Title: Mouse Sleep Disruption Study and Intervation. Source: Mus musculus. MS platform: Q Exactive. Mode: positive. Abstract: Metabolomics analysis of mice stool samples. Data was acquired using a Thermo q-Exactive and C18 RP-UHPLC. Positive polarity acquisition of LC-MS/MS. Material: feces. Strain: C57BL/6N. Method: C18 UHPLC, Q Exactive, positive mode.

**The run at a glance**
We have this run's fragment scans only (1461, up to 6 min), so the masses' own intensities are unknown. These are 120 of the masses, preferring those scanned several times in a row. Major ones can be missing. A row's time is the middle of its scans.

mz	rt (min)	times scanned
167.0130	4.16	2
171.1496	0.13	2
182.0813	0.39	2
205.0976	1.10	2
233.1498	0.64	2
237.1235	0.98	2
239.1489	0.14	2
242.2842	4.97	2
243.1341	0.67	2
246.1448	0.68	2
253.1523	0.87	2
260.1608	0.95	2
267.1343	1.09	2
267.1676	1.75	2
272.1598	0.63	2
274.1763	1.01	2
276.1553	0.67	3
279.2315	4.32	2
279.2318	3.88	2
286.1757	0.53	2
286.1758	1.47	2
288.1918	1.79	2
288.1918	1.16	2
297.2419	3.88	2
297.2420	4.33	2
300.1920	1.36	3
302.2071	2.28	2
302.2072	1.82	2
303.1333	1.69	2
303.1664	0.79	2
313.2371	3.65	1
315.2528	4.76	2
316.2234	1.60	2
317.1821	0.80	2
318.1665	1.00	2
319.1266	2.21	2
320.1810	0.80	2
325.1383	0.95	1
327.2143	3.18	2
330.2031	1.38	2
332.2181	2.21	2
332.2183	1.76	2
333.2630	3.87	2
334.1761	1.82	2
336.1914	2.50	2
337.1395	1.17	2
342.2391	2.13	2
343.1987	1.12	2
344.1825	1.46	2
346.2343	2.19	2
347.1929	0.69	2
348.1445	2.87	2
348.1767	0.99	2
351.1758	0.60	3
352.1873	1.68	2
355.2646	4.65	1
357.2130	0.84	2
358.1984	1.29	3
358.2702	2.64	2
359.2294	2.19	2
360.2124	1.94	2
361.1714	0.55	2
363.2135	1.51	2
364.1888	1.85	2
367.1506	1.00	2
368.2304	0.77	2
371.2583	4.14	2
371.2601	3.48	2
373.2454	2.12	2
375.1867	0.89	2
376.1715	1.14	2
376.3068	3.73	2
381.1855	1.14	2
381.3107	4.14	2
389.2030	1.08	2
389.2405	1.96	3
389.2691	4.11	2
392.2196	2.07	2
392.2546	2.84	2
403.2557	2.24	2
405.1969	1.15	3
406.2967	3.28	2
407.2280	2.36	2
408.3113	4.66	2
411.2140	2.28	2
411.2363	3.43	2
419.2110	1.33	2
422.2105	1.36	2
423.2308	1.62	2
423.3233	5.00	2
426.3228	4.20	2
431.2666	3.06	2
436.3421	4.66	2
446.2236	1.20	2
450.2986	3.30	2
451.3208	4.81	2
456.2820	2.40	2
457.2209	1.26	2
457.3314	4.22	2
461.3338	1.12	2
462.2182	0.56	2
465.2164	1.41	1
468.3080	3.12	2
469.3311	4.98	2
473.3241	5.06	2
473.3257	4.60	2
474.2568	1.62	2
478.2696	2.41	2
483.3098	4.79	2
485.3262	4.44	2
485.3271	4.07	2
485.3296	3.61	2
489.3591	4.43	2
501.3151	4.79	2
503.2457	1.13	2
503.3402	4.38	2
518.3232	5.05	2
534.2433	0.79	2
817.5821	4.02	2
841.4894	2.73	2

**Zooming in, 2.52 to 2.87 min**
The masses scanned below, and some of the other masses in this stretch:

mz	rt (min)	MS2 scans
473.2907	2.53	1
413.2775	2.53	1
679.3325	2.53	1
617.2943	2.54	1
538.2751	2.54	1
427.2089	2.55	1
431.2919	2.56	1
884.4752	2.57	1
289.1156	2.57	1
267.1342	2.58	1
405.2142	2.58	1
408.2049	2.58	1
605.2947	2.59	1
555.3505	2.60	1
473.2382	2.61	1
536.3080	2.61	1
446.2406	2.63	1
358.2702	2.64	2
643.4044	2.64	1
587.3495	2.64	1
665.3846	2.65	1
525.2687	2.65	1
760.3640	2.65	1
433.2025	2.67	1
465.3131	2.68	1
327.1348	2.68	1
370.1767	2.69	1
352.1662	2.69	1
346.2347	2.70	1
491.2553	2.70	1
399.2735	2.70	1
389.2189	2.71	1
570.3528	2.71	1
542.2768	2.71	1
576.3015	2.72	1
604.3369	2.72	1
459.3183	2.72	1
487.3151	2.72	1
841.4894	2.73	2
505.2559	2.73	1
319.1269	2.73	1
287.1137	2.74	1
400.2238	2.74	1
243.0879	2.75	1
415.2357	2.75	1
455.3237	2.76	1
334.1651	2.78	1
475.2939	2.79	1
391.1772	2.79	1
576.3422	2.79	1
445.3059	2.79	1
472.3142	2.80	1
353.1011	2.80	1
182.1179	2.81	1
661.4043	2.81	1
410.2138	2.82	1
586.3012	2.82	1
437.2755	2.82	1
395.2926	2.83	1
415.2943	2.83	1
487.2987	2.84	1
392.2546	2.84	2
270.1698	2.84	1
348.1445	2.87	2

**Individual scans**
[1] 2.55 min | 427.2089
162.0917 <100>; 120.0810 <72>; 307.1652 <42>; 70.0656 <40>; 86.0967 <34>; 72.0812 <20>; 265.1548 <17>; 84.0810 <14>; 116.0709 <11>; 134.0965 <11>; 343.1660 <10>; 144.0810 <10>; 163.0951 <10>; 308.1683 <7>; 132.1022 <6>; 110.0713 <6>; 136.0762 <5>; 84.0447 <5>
Best ion formula, uncertain: C20H31N2O8+. Estimated probability 0.51.
Peaks:
343.1660 = C19H23N2O4+
307.1652 = C16H23N2O4+
265.1548 = C14H21N2O3+
162.0917 = C10H12NO+
144.0810 = C10H10N+
136.0762 = C8H10NO+
134.0965 = C9H12N+
132.1022 = C6H14NO2+
116.0709 = C5H10NO2+
86.0967 = C5H12N+
84.0810 = C5H10N+
84.0447 = C4H6NO+
72.0812 = C4H10N+
70.0656 = C4H8N+

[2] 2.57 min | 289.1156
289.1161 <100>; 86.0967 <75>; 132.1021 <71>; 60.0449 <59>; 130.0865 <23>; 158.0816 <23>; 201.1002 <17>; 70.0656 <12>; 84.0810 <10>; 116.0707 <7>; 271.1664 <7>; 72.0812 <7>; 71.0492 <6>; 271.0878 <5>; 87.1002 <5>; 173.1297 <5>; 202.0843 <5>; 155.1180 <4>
Likely formula C13H18N2O4 ([M+Na]+, ion C13H18N2NaO4+). This scan alone may not settle the call. Estimated probability 0.88.
Peaks:
289.1161 = precursor
202.0843 = C10H13NNaO2+ loss of C3H5NO2
201.1002 = C10H14N2NaO+ loss of C3H4O3
158.0816 = C7H12NO3+
155.1180 = C8H15N2O+
132.1021 = C6H14NO2+
130.0865 = C6H12NO2+
116.0707 = C5H10NO2+
86.0967 = C5H12N+
84.0810 = C5H10N+
72.0812 = C4H10N+
71.0492 = C4H7O+
70.0656 = C4H8N+
60.0449 = C2H6NO+

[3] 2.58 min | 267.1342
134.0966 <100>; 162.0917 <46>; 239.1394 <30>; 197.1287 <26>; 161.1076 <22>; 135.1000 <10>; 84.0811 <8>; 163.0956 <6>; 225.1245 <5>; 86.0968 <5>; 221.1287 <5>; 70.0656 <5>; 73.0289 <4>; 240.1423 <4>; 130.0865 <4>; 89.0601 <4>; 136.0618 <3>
Elutes with scan 2, and the two masses fit one molecule, C13H18N2O4, as [M+Na]+ there and [M+H]+ here. So this ion is probably C13H19N2O4+.
Peaks:
239.1394 = C12H19N2O3+ loss of CO
225.1245 = C11H17N2O3+ loss of C2H2O
221.1287 = C12H17N2O2+ loss of CH2O2
197.1287 = C10H17N2O2+ loss of C3H2O2
162.0917 = C10H12NO+
161.1076 = C10H13N2+
134.0966 = C9H12N+
86.0968 = C5H12N+
84.0811 = C5H10N+
73.0289 = C3H5O2+
70.0656 = C4H8N+
Structure candidates for C13H18N2O4 [M+H]+, most likely first:
0.19 CC(=O)NC(CCCCn1cccc1C=O)C(=O)O (in silico)
0.81 something else

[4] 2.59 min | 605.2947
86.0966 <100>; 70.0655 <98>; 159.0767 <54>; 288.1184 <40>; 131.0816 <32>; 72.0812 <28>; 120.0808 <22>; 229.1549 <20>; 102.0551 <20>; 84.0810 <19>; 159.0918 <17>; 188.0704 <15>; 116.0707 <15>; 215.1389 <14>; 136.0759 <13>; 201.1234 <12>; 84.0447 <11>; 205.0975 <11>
Fragments with one fitting formula: 159.0918 C10H11N2+, 131.0816 C5H11N2O2+, 116.0707 C5H10NO2+, 102.0551 C4H8NO2+, 86.0966 C5H12N+, 84.0810 C5H10N+, 84.0447 C4H6NO+, 72.0812 C4H10N+, 70.0655 C4H8N+. Formula: undetermined. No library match.

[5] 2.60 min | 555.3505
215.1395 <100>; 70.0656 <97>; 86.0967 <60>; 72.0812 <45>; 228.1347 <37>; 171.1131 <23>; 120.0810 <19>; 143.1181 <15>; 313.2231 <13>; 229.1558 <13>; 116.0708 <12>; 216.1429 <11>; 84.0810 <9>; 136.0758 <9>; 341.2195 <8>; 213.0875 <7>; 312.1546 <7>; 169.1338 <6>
Likely formula C26H46N6O7 ([M+H]+, ion C26H47N6O7+). Estimated probability 0.96.
Peaks:
341.2195 = C16H29N4O4+
313.2231 = C15H29N4O3+
312.1546 = C14H22N3O5+
229.1558 = C11H21N2O3+
228.1347 = C10H18N3O3+
215.1395 = C10H19N2O3+
171.1131 = C8H15N2O2+
169.1338 = C9H17N2O+
143.1181 = C7H15N2O+
136.0758 = C8H10NO+
116.0708 = C5H10NO2+
86.0967 = C5H12N+
84.0810 = C5H10N+
72.0812 = C4H10N+
70.0656 = C4H8N+

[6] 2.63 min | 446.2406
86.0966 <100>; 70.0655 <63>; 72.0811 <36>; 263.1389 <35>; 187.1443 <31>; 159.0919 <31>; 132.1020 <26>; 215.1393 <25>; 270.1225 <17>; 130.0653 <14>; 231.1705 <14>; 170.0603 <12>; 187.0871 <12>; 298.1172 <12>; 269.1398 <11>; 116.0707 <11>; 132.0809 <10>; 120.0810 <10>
Composition C22H32N5O5+; not identified further. This ion alone may not settle the call. Estimated probability 0.91.
Peaks:
298.1172 = C16H16N3O3+
270.1225 = C15H16N3O2+
263.1389 = C14H19N2O3+
231.1705 = C11H23N2O3+
215.1393 = C10H19N2O3+
187.1443 = C9H19N2O2+
187.0871 = C11H11N2O+
170.0603 = C11H8NO+
159.0919 = C10H11N2+
132.1020 = C6H14NO2+
132.0809 = C9H10N+
130.0653 = C9H8N+
116.0707 = C5H10NO2+
86.0966 = C5H12N+
72.0811 = C4H10N+
70.0655 = C4H8N+

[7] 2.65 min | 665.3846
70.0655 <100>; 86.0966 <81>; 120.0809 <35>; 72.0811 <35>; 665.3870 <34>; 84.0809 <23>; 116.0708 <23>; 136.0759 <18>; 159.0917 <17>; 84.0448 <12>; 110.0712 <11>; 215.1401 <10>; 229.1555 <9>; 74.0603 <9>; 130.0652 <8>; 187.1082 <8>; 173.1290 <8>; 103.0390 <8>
Likely formula C30H54N6O9 ([M+Na]+, ion C30H54N6NaO9+). This ion alone may not settle the call. Estimated probability 0.74.
Peaks:
665.3870 = precursor
187.1082 = C8H15N2O3+
173.1290 = C8H17N2O2+
159.0917 = C10H11N2+
136.0759 = C8H10NO+
130.0652 = C9H8N+
116.0708 = C5H10NO2+
110.0712 = C5H8N3+
103.0390 = C4H7O3+
86.0966 = C5H12N+
84.0809 = C5H10N+
84.0448 = C4H6NO+
74.0603 = C3H8NO+
72.0811 = C4H10N+
70.0655 = C4H8N+

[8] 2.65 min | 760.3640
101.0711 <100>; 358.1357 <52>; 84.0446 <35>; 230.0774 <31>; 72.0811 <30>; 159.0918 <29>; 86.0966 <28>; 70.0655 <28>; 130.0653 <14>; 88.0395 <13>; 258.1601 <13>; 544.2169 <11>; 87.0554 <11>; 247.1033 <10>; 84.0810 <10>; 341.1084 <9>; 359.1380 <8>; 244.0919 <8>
Likely formula C34H49N9O11 ([M+H]+, ion C34H50N9O11+). Estimated probability 0.94. Class: Polypeptides.
Peaks:
258.1601 = C15H20N3O+
247.1033 = C8H15N4O5+
159.0918 = C10H11N2+
130.0653 = C9H8N+
101.0711 = C4H9N2O+
88.0395 = C3H6NO2+
87.0554 = C3H7N2O+
86.0966 = C5H12N+
84.0810 = C5H10N+
84.0446 = C4H6NO+
72.0811 = C4H10N+
70.0655 = C4H8N+
Structure candidates for C34H49N9O11 [M+H]+, most likely first:
0.20 CC(C)C(NC(=O)C(NC(=O)C(Cc1c[nH]c2ccccc12)NC(=O)C(CCC(N)=O)NC(=O)C(CC(=O)O)NC(=O)C(N)CC(N)=O)C(C)C)C(=O)O (in silico)
0.80 something else

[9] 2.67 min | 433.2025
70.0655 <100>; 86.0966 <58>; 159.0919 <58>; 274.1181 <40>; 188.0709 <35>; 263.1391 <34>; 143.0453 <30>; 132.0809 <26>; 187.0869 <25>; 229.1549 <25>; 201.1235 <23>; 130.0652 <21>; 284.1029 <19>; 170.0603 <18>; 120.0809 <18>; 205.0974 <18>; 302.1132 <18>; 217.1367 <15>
Fragments with one fitting formula: 159.0919 C10H11N2+, 132.0809 C9H10N+, 130.0652 C9H8N+, 86.0966 C5H12N+, 70.0655 C4H8N+. Formula: undetermined. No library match.

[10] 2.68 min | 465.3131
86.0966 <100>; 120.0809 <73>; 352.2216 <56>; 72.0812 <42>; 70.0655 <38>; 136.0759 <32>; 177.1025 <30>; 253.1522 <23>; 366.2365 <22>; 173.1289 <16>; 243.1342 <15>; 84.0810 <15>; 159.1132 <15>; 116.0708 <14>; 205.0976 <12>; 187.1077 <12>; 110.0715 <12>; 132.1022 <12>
Fragments with one fitting formula: 116.0708 C5H10NO2+, 86.0966 C5H12N+, 84.0810 C5H10N+, 72.0812 C4H10N+, 70.0655 C4H8N+. Formula: undetermined. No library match.

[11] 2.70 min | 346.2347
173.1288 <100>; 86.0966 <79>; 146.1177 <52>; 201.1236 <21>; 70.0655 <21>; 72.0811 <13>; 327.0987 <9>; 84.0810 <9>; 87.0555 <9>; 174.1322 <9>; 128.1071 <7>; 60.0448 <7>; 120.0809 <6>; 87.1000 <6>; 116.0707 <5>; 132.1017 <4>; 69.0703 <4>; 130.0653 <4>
Likely formula C16H31N3O5 ([M+H]+, ion C16H32N3O5+). Estimated probability 0.94.
Peaks:
201.1236 = C9H17N2O3+
173.1288 = C8H17N2O2+
146.1177 = C7H16NO2+
132.1017 = C6H14NO2+
128.1071 = C7H14NO+
116.0707 = C5H10NO2+
87.0555 = C3H7N2O+
86.0966 = C5H12N+
84.0810 = C5H10N+
72.0811 = C4H10N+
70.0655 = C4H8N+
69.0703 = C5H9+
60.0448 = C2H6NO+

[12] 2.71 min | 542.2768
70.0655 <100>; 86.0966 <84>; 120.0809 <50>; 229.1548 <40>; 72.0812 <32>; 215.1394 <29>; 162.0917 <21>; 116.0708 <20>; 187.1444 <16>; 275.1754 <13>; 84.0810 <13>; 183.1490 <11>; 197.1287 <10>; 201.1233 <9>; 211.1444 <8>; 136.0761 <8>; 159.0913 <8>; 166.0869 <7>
Fragments with one fitting formula: 159.0913 C10H11N2+, 116.0708 C5H10NO2+, 86.0966 C5H12N+, 84.0810 C5H10N+, 72.0812 C4H10N+, 70.0655 C4H8N+. Formula: undetermined. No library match.

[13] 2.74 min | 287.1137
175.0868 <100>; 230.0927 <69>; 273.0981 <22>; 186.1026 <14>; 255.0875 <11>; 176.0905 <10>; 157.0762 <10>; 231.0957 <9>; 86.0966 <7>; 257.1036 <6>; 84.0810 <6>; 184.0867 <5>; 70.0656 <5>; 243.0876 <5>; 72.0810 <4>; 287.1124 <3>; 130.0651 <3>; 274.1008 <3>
Likely formula C14H14N4O3 ([M+H]+, ion C14H15N4O3+). Estimated probability 0.94.
Peaks:
287.1124 = precursor
273.0981 = C13H13N4O3+ loss of CH2
257.1036 = C13H13N4O2+ loss of CH2O
255.0875 = C13H11N4O2+ loss of CH4O
243.0876 = C12H11N4O2+ loss of C2H4O
230.0927 = C12H12N3O2+ loss of C2H3NO
186.1026 = C11H12N3+
184.0867 = C11H10N3+
175.0868 = C10H11N2O+
157.0762 = C10H9N2+
84.0810 = C5H10N+
70.0656 = C4H8N+
Structure candidates for C14H14N4O3 [M+H]+, most likely first:
0.32 10-(methoxymethyl)-7,8-dimethylbenzo[g]pteridine-2,4-dione, COCn1c2nc(=O)[nH]c(=O)c-2nc2cc(C)c(C)cc21
0.08 10-(2-hydroxyethyl)-7,8-dimethylbenzo[g]pteridine-2,4-dione, Cc1cc2nc3c(=O)[nH]c(=O)nc-3n(CCO)c2cc1C
0.04 COCn1c(=O)nc(O)c2nc3cc(C)c(C)cc3nc21 (in silico)
0.03 Cc1cc2c(cc1C)[n+]([O-])c1c(=O)n(C)c(=O)nc-1n2C
0.53 something else

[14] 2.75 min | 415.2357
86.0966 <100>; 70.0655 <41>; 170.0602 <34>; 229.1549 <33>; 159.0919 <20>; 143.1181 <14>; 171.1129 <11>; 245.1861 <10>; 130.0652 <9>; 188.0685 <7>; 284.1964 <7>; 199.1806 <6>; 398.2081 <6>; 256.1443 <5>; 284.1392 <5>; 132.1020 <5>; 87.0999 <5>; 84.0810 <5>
Likely formula C22H30N4O4 ([M+H]+, ion C22H31N4O4+). Estimated probability 0.97.
Peaks:
398.2081 = C22H28N3O4+ loss of NH3
284.1964 = C14H26N3O3+
284.1392 = C16H18N3O2+
256.1443 = C15H18N3O+
245.1861 = C12H25N2O3+
229.1549 = C11H21N2O3+
199.1806 = C11H23N2O+
171.1129 = C8H15N2O2+
170.0602 = C11H8NO+
159.0919 = C10H11N2+
143.1181 = C7H15N2O+
132.1020 = C6H14NO2+
130.0652 = C9H8N+
86.0966 = C5H12N+
84.0810 = C5H10N+
70.0655 = C4H8N+
Structure candidates for C22H30N4O4 [M+H]+, most likely first:
0.49 CCC(C)C(NC(=O)C1CCCN1C(=O)C(N)Cc1c[nH]c2ccccc12)C(=O)O
0.05 CC(C)CC(NC(=O)C1CCCN1C(=O)C(N)Cc1c[nH]c2ccccc12)C(=O)O
0.46 something else

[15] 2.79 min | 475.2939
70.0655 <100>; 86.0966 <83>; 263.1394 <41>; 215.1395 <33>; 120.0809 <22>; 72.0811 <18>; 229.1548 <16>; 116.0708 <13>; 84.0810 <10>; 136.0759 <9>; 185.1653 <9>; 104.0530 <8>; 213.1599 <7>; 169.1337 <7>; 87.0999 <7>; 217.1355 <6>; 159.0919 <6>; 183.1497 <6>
Fragments with one fitting formula: 159.0919 C10H11N2+, 116.0708 C5H10NO2+, 86.0966 C5H12N+, 84.0810 C5H10N+, 72.0811 C4H10N+, 70.0655 C4H8N+. Formula: undetermined. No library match.

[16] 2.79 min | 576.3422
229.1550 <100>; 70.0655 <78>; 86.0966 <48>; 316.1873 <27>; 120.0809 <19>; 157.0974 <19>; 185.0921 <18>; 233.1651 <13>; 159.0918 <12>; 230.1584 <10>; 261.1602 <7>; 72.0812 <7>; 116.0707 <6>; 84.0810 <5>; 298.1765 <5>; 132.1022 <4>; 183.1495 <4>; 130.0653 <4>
[M+H]+ of C29H45N5O7; a weak lead is CCC(C)C(NC(=O)C(CO)NC(=O)C1CCCN1C(=O)C(CC(C)C)NC(=O)C(N)Cc1ccccc1)C(=O)O or something close to it. Estimated probability 0.52.
Peaks:
316.1873 = C14H26N3O5+
298.1765 = C14H24N3O4+
261.1602 = C15H21N2O2+
233.1651 = C14H21N2O+
229.1550 = C11H21N2O3+
185.0921 = C8H13N2O3+
183.1495 = C10H19N2O+
159.0918 = C10H11N2+
157.0974 = C7H13N2O2+
132.1022 = C6H14NO2+
130.0653 = C9H8N+
116.0707 = C5H10NO2+
86.0966 = C5H12N+
84.0810 = C5H10N+
72.0812 = C4H10N+
70.0655 = C4H8N+

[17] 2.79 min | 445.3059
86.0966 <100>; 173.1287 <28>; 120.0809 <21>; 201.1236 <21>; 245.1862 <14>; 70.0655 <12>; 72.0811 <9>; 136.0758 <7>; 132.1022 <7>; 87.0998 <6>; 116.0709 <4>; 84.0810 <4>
Fragments with one fitting formula: 86.0966 C5H12N+, 72.0811 C4H10N+, 70.0655 C4H8N+. Ranked ion formulas (unconfirmed): C26H41N2O4+ 0.31. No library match.

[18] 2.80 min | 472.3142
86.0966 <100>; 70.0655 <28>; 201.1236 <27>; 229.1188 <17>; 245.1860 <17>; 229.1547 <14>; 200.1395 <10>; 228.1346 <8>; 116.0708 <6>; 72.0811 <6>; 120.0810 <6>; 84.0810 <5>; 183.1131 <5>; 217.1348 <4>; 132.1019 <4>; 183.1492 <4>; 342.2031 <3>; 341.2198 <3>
Likely formula C22H41N5O6 ([M+H]+, ion C22H42N5O6+). This scan alone may not settle the call. Estimated probability 0.83.
Peaks:
245.1860 = C12H25N2O3+
229.1547 = C11H21N2O3+
229.1188 = C10H17N2O4+
228.1346 = C10H18N3O3+
217.1348 = C13H17N2O+
201.1236 = C9H17N2O3+
200.1395 = C9H18N3O2+
183.1131 = C9H15N2O2+
132.1019 = C6H14NO2+
116.0708 = C5H10NO2+
86.0966 = C5H12N+
84.0810 = C5H10N+
72.0811 = C4H10N+
70.0655 = C4H8N+

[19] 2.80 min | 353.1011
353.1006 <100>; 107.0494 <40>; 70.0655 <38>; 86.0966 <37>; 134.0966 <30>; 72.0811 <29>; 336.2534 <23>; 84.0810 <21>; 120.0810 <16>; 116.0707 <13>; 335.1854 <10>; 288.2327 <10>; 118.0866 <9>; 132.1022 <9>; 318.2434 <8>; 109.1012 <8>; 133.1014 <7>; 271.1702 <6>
Fragments with one fitting formula: 134.0966 C9H12N+, 133.1014 C10H13+, 118.0866 C5H12NO2+, 116.0707 C5H10NO2+, 109.1012 C8H13+, 86.0966 C5H12N+, 84.0810 C5H10N+, 72.0811 C4H10N+, 70.0655 C4H8N+. Ranked ion formulas (unconfirmed): C12H21N2O8S+ 0.16. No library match.

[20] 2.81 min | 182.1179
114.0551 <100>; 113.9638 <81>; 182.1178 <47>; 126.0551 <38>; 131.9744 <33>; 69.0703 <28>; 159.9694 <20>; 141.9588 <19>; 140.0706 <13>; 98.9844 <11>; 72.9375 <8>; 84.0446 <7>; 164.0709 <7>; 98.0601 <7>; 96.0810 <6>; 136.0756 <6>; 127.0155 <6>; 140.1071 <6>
Likely formula C10H15NO2 ([M+H]+, ion C10H16NO2+). Estimated probability 0.88.
Peaks:
182.1178 = precursor
140.1071 = C8H14NO+ loss of C2H2O
140.0706 = C7H10NO2+ loss of C3H6
136.0756 = C8H10NO+ loss of C2H6O
126.0551 = C6H8NO2+ loss of C4H8
114.0551 = C5H8NO2+ loss of C5H8
98.0601 = C5H8NO+ loss of C5H8O
96.0810 = C6H10N+ loss of C4H6O2
84.0446 = C4H6NO+ loss of C6H10O
69.0703 = C5H9+

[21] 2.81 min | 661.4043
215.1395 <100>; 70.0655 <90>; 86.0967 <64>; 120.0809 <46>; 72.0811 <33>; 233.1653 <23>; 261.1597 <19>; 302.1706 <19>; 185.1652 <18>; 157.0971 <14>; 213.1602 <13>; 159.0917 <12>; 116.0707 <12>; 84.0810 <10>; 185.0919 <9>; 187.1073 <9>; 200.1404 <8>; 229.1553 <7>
Fragments with one fitting formula: 159.0917 C10H11N2+, 116.0707 C5H10NO2+, 86.0967 C5H12N+, 84.0810 C5H10N+, 72.0811 C4H10N+, 70.0655 C4H8N+. Formula: undetermined. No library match.

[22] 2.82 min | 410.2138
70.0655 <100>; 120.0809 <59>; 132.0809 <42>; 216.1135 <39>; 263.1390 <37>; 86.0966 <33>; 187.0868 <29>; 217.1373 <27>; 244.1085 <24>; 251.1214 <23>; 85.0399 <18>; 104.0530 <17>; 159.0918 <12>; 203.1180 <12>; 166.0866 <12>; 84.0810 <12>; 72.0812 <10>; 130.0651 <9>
Fragments with one fitting formula: 159.0918 C10H11N2+, 132.0809 C9H10N+, 130.0651 C9H8N+, 86.0966 C5H12N+, 85.0399 C3H5N2O+, 84.0810 C5H10N+, 72.0812 C4H10N+, 70.0655 C4H8N+. Formula: undetermined. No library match.

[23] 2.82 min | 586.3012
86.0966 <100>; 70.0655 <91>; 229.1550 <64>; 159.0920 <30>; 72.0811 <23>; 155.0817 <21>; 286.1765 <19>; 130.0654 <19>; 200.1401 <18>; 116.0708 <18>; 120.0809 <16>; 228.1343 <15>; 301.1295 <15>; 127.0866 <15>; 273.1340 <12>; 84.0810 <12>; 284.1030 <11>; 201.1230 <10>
Likely formula C28H39N7O7 ([M+H]+, ion C28H40N7O7+). Estimated probability 0.98. Class: Polypeptides.
Peaks:
284.1030 = C15H14N3O3+
229.1550 = C11H21N2O3+
228.1343 = C10H18N3O3+
201.1230 = C9H17N2O3+
200.1401 = C9H18N3O2+
159.0920 = C10H11N2+
155.0817 = C7H11N2O2+
130.0654 = C9H8N+
127.0866 = C6H11N2O+
116.0708 = C5H10NO2+
86.0966 = C5H12N+
84.0810 = C5H10N+
72.0811 = C4H10N+
70.0655 = C4H8N+

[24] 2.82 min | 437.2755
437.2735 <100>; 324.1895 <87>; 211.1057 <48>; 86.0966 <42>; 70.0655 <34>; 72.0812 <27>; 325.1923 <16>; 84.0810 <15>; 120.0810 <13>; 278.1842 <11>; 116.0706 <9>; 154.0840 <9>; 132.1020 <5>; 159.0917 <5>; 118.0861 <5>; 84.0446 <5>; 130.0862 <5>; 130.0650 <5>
Likely formula C20H38N4O5 ([M+Na]+, ion C20H38N4NaO5+). Estimated probability 0.80.
Peaks:
437.2735 = precursor
324.1895 = C14H27N3NaO4+
278.1842 = C13H25N3NaO2+
211.1057 = C8H16N2NaO3+
159.0917 = C10H11N2+
154.0840 = C6H13NNaO2+
132.1020 = C6H14NO2+
130.0862 = C6H12NO2+
130.0650 = C9H8N+
118.0861 = C5H12NO2+
116.0706 = C5H10NO2+
86.0966 = C5H12N+
84.0810 = C5H10N+
84.0446 = C4H6NO+
72.0812 = C4H10N+
70.0655 = C4H8N+

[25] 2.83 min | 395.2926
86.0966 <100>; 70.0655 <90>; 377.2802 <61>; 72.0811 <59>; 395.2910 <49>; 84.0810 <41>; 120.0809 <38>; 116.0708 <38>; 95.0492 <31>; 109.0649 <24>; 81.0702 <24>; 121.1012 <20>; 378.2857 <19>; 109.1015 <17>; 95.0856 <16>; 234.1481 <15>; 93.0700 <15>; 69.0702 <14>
Best ion formula, uncertain: C22H39N2O4+. This scan alone may not settle the call. Estimated probability 0.70.
Peaks:
395.2910 = precursor
377.2802 = C22H37N2O3+ loss of H2O
234.1481 = C14H20NO2+
121.1012 = C9H13+
116.0708 = C5H10NO2+
109.1015 = C8H13+
109.0649 = C7H9O+
95.0856 = C7H11+
95.0492 = C6H7O+
93.0700 = C7H9+
86.0966 = C5H12N+
84.0810 = C5H10N+
81.0702 = C6H9+
72.0811 = C4H10N+
70.0655 = C4H8N+
69.0702 = C5H9+

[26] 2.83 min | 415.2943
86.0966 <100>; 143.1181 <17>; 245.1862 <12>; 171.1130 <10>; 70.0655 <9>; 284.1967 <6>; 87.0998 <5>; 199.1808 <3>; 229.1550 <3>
Comes out with scan 24, and together they fit one molecule, C20H38N4O5, as [M+Na]+ there and [M+H]+ here. [M+H]+ of C20H38N4O5; a weak lead is CC(C)CC(NC(=O)C(CC(C)C)NC(=O)C(NC(=O)C(C)N)C(C)C)C(=O)O or something close to it. Estimated probability 0.51.
Peaks:
284.1967 = C14H26N3O3+
245.1862 = C12H25N2O3+
171.1130 = C8H15N2O2+
143.1181 = C7H15N2O+
86.0966 = C5H12N+
70.0655 = C4H8N+

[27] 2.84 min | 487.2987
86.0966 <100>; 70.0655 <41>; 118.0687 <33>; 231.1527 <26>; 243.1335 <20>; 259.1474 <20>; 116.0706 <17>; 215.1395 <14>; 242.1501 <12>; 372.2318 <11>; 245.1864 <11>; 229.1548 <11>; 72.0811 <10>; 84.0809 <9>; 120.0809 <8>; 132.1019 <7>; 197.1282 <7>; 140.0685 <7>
Fragments with one fitting formula: 116.0706 C5H10NO2+, 86.0966 C5H12N+, 84.0809 C5H10N+, 72.0811 C4H10N+, 70.0655 C4H8N+. Formula: undetermined. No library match.

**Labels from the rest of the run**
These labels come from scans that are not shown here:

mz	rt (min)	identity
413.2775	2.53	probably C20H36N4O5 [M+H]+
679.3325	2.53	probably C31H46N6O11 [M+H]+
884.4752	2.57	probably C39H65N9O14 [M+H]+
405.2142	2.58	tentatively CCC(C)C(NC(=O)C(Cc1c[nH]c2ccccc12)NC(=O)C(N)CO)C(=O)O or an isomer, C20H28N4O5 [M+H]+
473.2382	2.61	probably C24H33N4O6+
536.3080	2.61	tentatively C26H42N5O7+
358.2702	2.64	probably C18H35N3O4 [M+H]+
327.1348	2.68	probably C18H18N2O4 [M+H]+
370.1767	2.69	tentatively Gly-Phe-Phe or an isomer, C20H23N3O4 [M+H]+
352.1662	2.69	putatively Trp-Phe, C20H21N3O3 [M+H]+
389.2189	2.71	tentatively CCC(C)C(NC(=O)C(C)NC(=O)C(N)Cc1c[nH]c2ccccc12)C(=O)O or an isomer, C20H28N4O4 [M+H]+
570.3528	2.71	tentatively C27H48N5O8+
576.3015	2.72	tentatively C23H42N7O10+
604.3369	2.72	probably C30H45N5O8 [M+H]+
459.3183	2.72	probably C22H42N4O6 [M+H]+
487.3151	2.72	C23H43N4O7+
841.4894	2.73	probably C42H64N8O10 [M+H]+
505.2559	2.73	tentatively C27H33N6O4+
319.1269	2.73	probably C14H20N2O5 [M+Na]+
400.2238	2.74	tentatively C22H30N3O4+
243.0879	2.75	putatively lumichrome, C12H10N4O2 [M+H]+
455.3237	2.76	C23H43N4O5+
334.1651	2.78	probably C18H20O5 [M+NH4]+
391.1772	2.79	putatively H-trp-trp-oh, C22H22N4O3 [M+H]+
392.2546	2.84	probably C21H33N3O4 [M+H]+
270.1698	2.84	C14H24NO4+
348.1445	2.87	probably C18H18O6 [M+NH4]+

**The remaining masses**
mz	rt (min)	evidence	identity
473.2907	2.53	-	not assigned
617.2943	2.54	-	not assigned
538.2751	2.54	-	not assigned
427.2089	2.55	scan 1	tentatively C20H31N2O8+
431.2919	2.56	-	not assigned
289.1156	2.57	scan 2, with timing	probably [M+Na]+ of the molecule that gives 267.1342 (C13H18N2O4)
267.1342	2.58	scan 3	probably C13H18N2O4 [M+H]+
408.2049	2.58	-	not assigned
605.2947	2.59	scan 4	not assigned
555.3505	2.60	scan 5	probably C26H46N6O7 [M+H]+
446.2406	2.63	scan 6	probably C22H32N5O5+
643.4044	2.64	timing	probably [M+H]+ of the molecule that gives 665.3846 (C30H54N6O9)
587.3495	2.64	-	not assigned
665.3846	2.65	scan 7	probably C30H54N6O9 [M+Na]+
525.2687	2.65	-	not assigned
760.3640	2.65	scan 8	probably C34H49N9O11 [M+H]+
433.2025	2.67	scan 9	not assigned
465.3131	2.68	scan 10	not assigned
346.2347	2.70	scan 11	probably C16H31N3O5 [M+H]+
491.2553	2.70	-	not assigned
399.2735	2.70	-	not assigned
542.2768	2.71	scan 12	not assigned
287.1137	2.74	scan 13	probably C14H14N4O3 [M+H]+
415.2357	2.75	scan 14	probably C22H30N4O4 [M+H]+
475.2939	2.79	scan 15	not assigned
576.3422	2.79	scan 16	tentatively CCC(C)C(NC(=O)C(CO)NC(=O)C1CCCN1C(=O)C(CC(C)C)NC(=O)C(N)Cc1ccccc1)C(=O)O or an isomer, C29H45N5O7 [M+H]+
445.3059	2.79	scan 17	not assigned
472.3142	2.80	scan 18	probably C22H41N5O6 [M+H]+
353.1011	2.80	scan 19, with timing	probably [M+Na]+ of the molecule that gives 348.1445 (C18H18O6)
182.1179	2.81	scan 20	probably C10H15NO2 [M+H]+
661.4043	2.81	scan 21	not assigned
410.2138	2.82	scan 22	not assigned
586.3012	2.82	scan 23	probably C28H39N7O7 [M+H]+
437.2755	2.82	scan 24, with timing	probably [M+Na]+ of the molecule that gives 415.2943 (C20H38N4O5)
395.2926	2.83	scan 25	tentatively C22H39N2O4+
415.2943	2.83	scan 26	tentatively CC(C)CC(NC(=O)C(CC(C)C)NC(=O)C(NC(=O)C(C)N)C(C)C)C(=O)O or an isomer, C20H38N4O5 [M+H]+
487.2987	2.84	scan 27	not assigned

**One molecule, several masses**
- At 2.58 min, 2 masses probably come from one molecule, C13H18N2O4: 267.1342 [M+H]+ and 289.1156 [M+Na]+.
- At 2.65 min, 2 masses probably come from one molecule, C30H54N6O9: 665.3846 [M+Na]+ and 643.4044 [M+H]+.
- At 2.83 min, 2 masses probably come from one molecule, tentatively CC(C)CC(NC(=O)C(CC(C)C)NC(=O)C(NC(=O)C(C)N)C(C)C)C(=O)O or an isomer (C20H38N4O5): 415.2943 [M+H]+ and 437.2755 [M+Na]+.
- At 2.87 min, 2 masses probably come from one molecule, C18H18O6: 348.1445 [M+NH4]+ and 353.1011 [M+Na]+.